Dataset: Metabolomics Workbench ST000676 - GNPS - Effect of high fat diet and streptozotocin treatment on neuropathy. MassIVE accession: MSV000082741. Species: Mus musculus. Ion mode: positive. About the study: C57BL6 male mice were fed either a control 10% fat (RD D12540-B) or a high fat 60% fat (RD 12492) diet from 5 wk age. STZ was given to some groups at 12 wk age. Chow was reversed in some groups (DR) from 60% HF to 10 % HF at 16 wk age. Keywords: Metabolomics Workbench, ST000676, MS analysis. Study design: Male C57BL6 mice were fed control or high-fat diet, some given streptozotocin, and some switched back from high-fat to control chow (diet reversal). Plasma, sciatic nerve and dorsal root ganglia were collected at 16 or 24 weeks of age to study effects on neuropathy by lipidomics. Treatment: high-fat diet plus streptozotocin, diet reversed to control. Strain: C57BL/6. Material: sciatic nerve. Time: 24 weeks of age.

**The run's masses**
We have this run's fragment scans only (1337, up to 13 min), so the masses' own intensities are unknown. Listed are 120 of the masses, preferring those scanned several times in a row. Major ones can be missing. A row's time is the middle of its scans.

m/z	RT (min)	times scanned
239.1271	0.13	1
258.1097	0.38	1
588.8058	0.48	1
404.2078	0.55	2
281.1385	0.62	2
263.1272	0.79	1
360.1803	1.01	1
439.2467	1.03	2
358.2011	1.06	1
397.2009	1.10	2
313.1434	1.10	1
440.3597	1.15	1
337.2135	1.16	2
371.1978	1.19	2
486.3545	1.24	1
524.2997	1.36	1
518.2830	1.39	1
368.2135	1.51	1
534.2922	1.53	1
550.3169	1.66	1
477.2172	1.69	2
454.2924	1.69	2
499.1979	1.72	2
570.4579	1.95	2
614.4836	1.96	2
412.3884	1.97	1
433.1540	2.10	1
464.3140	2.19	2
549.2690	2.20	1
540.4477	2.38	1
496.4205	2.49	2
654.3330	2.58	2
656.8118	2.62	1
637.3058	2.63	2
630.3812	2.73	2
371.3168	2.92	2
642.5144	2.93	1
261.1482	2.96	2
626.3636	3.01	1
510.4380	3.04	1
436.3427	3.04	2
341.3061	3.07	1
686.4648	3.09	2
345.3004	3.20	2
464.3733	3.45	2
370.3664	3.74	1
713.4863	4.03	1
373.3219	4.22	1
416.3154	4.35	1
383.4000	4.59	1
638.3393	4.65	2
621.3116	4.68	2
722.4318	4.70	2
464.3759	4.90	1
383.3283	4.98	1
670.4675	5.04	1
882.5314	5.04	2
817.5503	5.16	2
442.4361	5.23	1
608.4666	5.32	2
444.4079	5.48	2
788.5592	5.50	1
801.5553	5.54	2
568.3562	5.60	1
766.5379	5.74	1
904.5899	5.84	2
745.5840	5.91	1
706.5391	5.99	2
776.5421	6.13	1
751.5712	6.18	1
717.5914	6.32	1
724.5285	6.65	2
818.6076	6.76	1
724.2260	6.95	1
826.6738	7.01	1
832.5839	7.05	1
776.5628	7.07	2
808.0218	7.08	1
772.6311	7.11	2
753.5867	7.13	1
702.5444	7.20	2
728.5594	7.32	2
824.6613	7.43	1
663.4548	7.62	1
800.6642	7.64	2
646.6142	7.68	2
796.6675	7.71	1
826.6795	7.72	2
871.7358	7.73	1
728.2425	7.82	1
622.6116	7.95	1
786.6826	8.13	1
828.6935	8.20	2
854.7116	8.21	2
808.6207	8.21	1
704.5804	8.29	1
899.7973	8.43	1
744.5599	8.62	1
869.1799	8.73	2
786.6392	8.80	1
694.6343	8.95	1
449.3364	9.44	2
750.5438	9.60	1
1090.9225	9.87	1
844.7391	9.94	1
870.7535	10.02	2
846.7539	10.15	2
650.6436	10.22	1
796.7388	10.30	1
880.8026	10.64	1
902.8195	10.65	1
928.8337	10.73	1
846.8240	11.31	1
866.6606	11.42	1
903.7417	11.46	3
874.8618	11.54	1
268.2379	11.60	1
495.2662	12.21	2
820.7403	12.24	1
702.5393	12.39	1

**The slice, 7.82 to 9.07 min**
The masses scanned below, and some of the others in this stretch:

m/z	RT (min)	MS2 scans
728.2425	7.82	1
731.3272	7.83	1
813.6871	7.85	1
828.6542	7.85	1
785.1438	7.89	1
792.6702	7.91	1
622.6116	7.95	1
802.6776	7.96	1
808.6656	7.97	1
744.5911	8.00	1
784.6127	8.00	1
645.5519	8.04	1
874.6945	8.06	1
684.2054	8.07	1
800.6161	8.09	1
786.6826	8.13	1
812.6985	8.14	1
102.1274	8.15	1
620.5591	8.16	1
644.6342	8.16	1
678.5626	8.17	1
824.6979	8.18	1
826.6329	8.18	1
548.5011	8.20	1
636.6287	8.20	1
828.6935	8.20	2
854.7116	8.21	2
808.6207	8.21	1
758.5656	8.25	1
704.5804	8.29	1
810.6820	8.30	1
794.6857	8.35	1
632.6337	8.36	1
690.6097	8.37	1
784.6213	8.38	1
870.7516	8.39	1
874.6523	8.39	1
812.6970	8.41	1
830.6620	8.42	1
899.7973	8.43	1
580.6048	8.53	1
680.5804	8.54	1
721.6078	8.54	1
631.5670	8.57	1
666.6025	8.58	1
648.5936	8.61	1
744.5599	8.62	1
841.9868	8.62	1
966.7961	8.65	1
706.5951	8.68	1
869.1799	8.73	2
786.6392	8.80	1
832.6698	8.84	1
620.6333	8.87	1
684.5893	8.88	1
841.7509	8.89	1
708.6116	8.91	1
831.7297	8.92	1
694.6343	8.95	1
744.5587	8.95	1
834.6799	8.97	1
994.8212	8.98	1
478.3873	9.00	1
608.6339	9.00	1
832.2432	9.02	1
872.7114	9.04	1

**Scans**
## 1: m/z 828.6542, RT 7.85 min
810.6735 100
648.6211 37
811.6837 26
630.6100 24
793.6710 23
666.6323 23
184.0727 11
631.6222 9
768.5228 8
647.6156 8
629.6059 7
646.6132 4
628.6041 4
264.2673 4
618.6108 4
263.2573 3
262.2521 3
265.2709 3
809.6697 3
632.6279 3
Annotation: Tentative composition C47H91NO8P+. This scan alone may not settle the call.

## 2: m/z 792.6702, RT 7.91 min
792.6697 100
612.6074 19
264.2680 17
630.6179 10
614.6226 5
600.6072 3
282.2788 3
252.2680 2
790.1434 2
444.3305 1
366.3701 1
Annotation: Tentatively the lipid HexCer 42:2;O2 (C48H91NO8, [M+H-H2O]+). (p = 0.60).
Fragment ions:
792.6697 precursor
630.6179 C42H80NO2+
614.6226 C42H80NO+
612.6074 C42H78NO+
600.6072 C41H78NO+
444.3305 C24H46NO6+
282.2788 C18H36NO+
264.2680 C18H34N+
252.2680 C17H34N+

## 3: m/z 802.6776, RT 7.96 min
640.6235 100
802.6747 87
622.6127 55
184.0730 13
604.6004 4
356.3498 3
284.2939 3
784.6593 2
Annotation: Probably HexCer 40:0;O3, C46H91NO9, as [M+H]+. (p = 0.80).
Fragment ions:
802.6747 precursor
640.6235 C40H82NO4+
622.6127 C40H80NO3+
604.6004 C40H78NO2+

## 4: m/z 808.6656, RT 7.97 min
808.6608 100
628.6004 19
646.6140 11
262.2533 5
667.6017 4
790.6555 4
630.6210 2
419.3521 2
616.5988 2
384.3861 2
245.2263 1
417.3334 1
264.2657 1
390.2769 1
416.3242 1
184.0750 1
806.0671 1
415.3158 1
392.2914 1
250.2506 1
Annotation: The ion is C48H90NO8+. (p = 0.95). Class: Sphingolipids.
Fragment ions:
808.6608 precursor
790.6555 C48H88NO7+ loss of H2O
667.6017 C45H79O3+
646.6140 C42H80NO3+
630.6210 C42H80NO2+
628.6004 C42H78NO2+
616.5988 C41H78NO2+
419.3521 C27H47O3+
417.3334 C27H45O3+
390.2769 C27H36NO+
262.2533 C18H32N+
245.2263 C18H29+

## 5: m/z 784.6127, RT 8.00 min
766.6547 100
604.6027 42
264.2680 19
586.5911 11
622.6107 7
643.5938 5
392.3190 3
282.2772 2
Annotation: Tentative composition C45H85NO7P+. The selected precursor is its M+2 isotope peak.

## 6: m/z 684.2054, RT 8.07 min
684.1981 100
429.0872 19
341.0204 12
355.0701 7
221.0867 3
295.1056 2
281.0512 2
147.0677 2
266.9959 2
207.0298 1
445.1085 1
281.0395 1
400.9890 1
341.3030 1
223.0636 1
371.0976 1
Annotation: Reads as siloxane background ion. (p = 0.95)

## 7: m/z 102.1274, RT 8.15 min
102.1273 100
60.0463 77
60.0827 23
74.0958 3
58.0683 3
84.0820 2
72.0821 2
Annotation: Tentative composition C6H16N+.

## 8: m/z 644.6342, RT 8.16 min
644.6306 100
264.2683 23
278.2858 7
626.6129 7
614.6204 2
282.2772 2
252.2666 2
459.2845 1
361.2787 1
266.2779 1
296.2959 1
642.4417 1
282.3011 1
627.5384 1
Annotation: The ion is best explained as C43H82NO2+.
Fragment ions:
644.6306 precursor
614.6204 C42H80NO+ loss of CH2O
282.2772 C18H36NO+
264.2683 C18H34N+
252.2666 C17H34N+

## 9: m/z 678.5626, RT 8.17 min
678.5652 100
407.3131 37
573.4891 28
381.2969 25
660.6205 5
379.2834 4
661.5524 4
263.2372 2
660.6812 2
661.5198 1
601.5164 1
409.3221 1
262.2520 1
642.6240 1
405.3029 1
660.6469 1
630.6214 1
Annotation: The ion is C41H76NO6+. (p = 0.99). Class: Glycerolipids.
Fragment ions:
678.5652 precursor
407.3131 C25H43O4+
381.2969 C23H41O4+
379.2834 C23H39O4+
263.2372 C18H31O+

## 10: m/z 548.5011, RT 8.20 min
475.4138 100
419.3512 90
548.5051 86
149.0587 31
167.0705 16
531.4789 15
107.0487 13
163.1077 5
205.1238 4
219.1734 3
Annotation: Likely Irganox 1076, CCCCCCCCCCCCCCCCCCOC(=O)CCc1cc(C(C)(C)C)c(O)c(C(C)(C)C)c1 or a close isomer (C35H62O3, [M+NH4]+). (p = 0.77). Class: Fatty Acyls.
Fragment ions:
548.5051 precursor
531.4789 C35H63O3+ loss of NH3
475.4138 C31H55O3+ loss of C4H11N
419.3512 C27H47O3+
167.0705 C9H11O3+
149.0587 C9H9O2+
107.0487 C7H7O+

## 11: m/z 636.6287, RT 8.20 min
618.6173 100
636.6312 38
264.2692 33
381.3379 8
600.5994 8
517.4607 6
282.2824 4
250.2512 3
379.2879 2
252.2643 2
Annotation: Tentatively the lipid Cer 41:1;O2 (C41H81NO3, [M+H]+). (p = 0.55).
Fragment ions:
636.6312 precursor
618.6173 C41H80NO2+ loss of H2O
381.3379 C24H45O3+
264.2692 C18H34N+

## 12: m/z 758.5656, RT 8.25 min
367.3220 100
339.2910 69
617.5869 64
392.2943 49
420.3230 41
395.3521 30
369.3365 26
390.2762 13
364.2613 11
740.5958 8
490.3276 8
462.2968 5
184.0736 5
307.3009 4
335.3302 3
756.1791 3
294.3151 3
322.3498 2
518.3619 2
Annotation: Tentative composition C42H81NO8P+. This scan alone may not settle the call. (p = 0.50).
Fragment ions:
617.5869 C41H77O3+
490.3276 C25H49NO6P+
462.2968 C23H45NO6P+
420.3230 C22H47NO4P+
395.3521 C25H47O3+
369.3365 C23H45O3+
367.3220 C23H43O3+
307.3009 C21H39O+
184.0736 C5H15NO4P+

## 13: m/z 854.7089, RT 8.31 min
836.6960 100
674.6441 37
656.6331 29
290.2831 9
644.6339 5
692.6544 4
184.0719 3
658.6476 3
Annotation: Tentatively the lipid HexCer 44:2;O3 (C50H95NO9, [M+H]+). (p = 0.51).
Fragment ions:
836.6960 C50H94NO8+ loss of H2O
692.6544 C44H86NO4+
674.6441 C44H84NO3+
656.6331 C44H82NO2+
644.6339 C43H82NO2+
290.2831 C20H36N+

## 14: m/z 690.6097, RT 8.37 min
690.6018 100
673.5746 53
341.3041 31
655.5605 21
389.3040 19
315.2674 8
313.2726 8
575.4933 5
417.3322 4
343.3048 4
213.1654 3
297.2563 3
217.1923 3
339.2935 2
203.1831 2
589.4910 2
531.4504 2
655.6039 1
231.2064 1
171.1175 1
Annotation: C43H80NO5+; most likely C43H76O5 as [M+NH4]+. No structure assigned. (p = 0.98). Class: Glycerolipids.
Fragment ions:
690.6018 precursor
673.5746 C43H77O5+ loss of NH3
575.4933 C36H65NO4+•
389.3040 C25H41O3+
341.3041 C21H41O3+
315.2674 C22H35O+
313.2726 C19H37O3+
297.2563 C22H33+

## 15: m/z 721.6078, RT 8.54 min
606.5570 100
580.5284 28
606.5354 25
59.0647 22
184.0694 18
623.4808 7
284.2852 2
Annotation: Tentative composition C43H81N2O6+. Another ion of the same compound would help confirm this. (p = 0.88).
Fragment ions:
580.5284 C36H70NO4+

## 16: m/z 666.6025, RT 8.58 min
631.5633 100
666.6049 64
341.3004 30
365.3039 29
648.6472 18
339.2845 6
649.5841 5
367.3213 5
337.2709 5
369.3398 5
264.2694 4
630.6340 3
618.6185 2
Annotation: C41H80NO5+; most likely C41H76O5 as [M+NH4]+. No structure assigned. (p = 0.92). Class: Glycerolipids. This scan alone may not settle the call.
Fragment ions:
666.6049 precursor
631.5633 C41H75O4+ loss of H2O + NH3
367.3213 C23H43O3+
365.3039 C23H41O3+

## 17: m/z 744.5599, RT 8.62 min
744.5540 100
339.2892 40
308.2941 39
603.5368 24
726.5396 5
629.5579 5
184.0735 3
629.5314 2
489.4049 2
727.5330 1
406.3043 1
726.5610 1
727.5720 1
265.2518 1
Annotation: Tentative composition C41H79NO8P+. (p = 0.79). Class: Glycerophospholipids.
Fragment ions:
744.5540 precursor
726.5396 C41H77NO7P+ loss of H2O
603.5368 C39H71O4+
489.4049 C28H58O4P+
339.2892 C21H39O3+
308.2941 C20H38NO+
184.0735 C5H15NO4P+

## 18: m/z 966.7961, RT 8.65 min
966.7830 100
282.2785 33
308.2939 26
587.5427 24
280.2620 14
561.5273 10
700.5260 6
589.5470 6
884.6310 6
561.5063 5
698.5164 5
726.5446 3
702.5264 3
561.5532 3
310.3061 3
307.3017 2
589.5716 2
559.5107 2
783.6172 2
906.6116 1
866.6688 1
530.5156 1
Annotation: Tentative composition C57H109NO8P+. This scan alone may not settle the call. (p = 0.72).
Fragment ions:
966.7830 precursor
726.5446 C41H77NO7P+
700.5260 C39H75NO7P+
559.5107 C37H67O3+
308.2939 C20H38NO+
282.2785 C18H36NO+
280.2620 C18H34NO+

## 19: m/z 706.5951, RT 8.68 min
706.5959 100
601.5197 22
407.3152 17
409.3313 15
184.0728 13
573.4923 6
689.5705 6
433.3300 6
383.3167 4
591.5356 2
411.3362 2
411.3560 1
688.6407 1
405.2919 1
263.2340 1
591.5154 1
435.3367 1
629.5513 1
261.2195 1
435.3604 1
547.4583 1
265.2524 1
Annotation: Formula candidates: C43H80NO6+, score 0.39. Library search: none. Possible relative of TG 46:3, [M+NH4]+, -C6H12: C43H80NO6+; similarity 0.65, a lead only.

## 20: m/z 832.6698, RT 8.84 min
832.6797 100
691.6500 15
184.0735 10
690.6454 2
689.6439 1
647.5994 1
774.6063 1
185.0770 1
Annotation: Tentative composition C47H93NO8P+. The selected precursor is its M+2 isotope peak. (p = 0.74)

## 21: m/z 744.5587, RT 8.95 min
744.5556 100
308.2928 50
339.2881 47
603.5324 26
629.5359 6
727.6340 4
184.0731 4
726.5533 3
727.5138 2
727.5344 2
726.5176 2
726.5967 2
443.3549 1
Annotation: Tentative composition C41H79NO8P+. (p = 0.79). Class: Glycerophospholipids.
Fragment ions:
744.5556 precursor
603.5324 C39H71O4+
339.2881 C21H39O3+
308.2928 C20H38NO+
184.0731 C5H15NO4P+

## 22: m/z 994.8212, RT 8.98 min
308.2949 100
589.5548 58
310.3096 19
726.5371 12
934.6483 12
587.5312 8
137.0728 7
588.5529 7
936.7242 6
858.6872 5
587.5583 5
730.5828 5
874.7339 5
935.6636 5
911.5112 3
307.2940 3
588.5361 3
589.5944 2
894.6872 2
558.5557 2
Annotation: C59H113NO8P+; most likely C59H112NO8P as [M+H]+. No structure assigned. (p = 0.83). Class: Glycerophospholipids.
Fragment ions:
589.5548 C39H73O3+
588.5529 C35H74NO5+
587.5583 C36H75O5+
310.3096 C20H40NO+
308.2949 C20H38NO+

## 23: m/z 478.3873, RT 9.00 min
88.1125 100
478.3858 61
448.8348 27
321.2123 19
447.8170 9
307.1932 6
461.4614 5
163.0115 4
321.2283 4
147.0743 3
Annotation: Tentative composition C29H52NO4+. (p = 0.88). Class: Steroids and steroid derivatives. This scan alone may not settle the call.
Fragment ions:
478.3858 precursor
88.1125 C5H14N+

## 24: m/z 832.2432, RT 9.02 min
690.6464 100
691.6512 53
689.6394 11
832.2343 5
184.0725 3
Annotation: Reads as siloxane background ion. This scan alone may not settle the call. (p = 0.93)

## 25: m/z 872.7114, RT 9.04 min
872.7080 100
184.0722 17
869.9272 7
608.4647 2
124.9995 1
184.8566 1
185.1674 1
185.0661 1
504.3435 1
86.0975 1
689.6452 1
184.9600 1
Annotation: [M+H]+ of PC 42:1, C50H98NO8P (rule-based lipid annotation). Sum composition; the individual chains are not resolved.
Fragment ions:
872.7080 precursor
608.4647 C32H67NO7P+
504.3435 C26H51NO6P+
184.0722 C5H15NO4P+
124.9995 C2H6O4P+

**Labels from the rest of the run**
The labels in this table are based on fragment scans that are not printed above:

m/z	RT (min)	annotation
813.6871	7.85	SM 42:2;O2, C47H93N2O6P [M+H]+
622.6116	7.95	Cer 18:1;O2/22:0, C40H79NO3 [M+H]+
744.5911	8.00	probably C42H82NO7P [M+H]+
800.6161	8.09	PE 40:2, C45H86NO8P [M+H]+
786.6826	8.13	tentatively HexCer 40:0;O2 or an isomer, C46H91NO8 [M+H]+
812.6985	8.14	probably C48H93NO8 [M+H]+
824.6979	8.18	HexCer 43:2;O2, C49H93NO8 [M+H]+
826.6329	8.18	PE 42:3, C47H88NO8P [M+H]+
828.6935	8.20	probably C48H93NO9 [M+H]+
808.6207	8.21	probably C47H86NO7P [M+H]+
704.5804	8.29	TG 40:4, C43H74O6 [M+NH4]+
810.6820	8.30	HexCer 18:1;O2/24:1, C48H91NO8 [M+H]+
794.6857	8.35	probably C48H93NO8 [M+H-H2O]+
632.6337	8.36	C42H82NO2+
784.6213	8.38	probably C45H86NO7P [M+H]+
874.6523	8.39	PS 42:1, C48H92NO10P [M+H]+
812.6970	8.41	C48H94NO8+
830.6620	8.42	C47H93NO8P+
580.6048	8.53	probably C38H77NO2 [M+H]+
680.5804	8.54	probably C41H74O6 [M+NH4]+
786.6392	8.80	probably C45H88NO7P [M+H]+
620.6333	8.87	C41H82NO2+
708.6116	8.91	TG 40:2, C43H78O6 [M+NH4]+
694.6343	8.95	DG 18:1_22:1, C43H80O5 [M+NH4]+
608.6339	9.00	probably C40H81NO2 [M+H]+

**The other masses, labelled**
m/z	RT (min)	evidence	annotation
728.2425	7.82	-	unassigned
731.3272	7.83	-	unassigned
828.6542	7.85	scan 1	tentatively C47H91NO8P+
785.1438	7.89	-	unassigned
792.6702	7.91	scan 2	tentatively HexCer 42:2;O2, C48H91NO8 [M+H-H2O]+
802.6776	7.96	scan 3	likely HexCer 40:0;O3, C46H91NO9 [M+H]+
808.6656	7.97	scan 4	C48H90NO8+
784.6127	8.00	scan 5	perhaps an isotope peak of C45H85NO7P+
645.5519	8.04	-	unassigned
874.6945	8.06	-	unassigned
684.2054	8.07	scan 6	probably a siloxane background ion
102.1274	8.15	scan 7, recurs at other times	tentatively C6H16N+ (perhaps background, or a peak's tail)
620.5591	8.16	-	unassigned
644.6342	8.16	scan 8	C43H82NO2+
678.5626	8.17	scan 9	C41H76NO6+
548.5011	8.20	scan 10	likely Irganox 1076 or an isomer, C35H62O3 [M+NH4]+, usually a lab contaminant
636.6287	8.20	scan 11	tentatively Cer 41:1;O2, C41H81NO3 [M+H]+
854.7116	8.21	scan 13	tentatively HexCer 44:2;O3, C50H95NO9 [M+H]+
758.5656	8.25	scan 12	tentatively C42H81NO8P+
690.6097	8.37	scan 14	probably C43H76O5 [M+NH4]+
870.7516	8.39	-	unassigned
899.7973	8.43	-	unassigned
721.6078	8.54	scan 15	tentatively C43H81N2O6+
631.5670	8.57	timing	probably [M+H-H2O]+ of the molecule that gives 666.6025 (C41H76O5)
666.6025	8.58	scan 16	probably C41H76O5 [M+NH4]+
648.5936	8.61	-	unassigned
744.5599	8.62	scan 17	tentatively C41H79NO8P+
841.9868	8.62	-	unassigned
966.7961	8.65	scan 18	tentatively C57H109NO8P+
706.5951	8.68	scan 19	unassigned
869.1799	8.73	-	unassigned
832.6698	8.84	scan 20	perhaps an isotope peak of C47H93NO8P+
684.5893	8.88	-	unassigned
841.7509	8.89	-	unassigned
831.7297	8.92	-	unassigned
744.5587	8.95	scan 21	tentatively C41H79NO8P+
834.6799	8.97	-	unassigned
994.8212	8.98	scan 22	probably C59H112NO8P [M+H]+
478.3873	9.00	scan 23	tentatively C29H52NO4+
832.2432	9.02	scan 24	probably a siloxane background ion
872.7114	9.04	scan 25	PC 42:1, C50H98NO8P [M+H]+

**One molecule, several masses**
- At 8.58 min, 2 masses probably come from one molecule, C41H76O5: 666.6025 [M+NH4]+ and 631.5670 [M+H-H2O]+.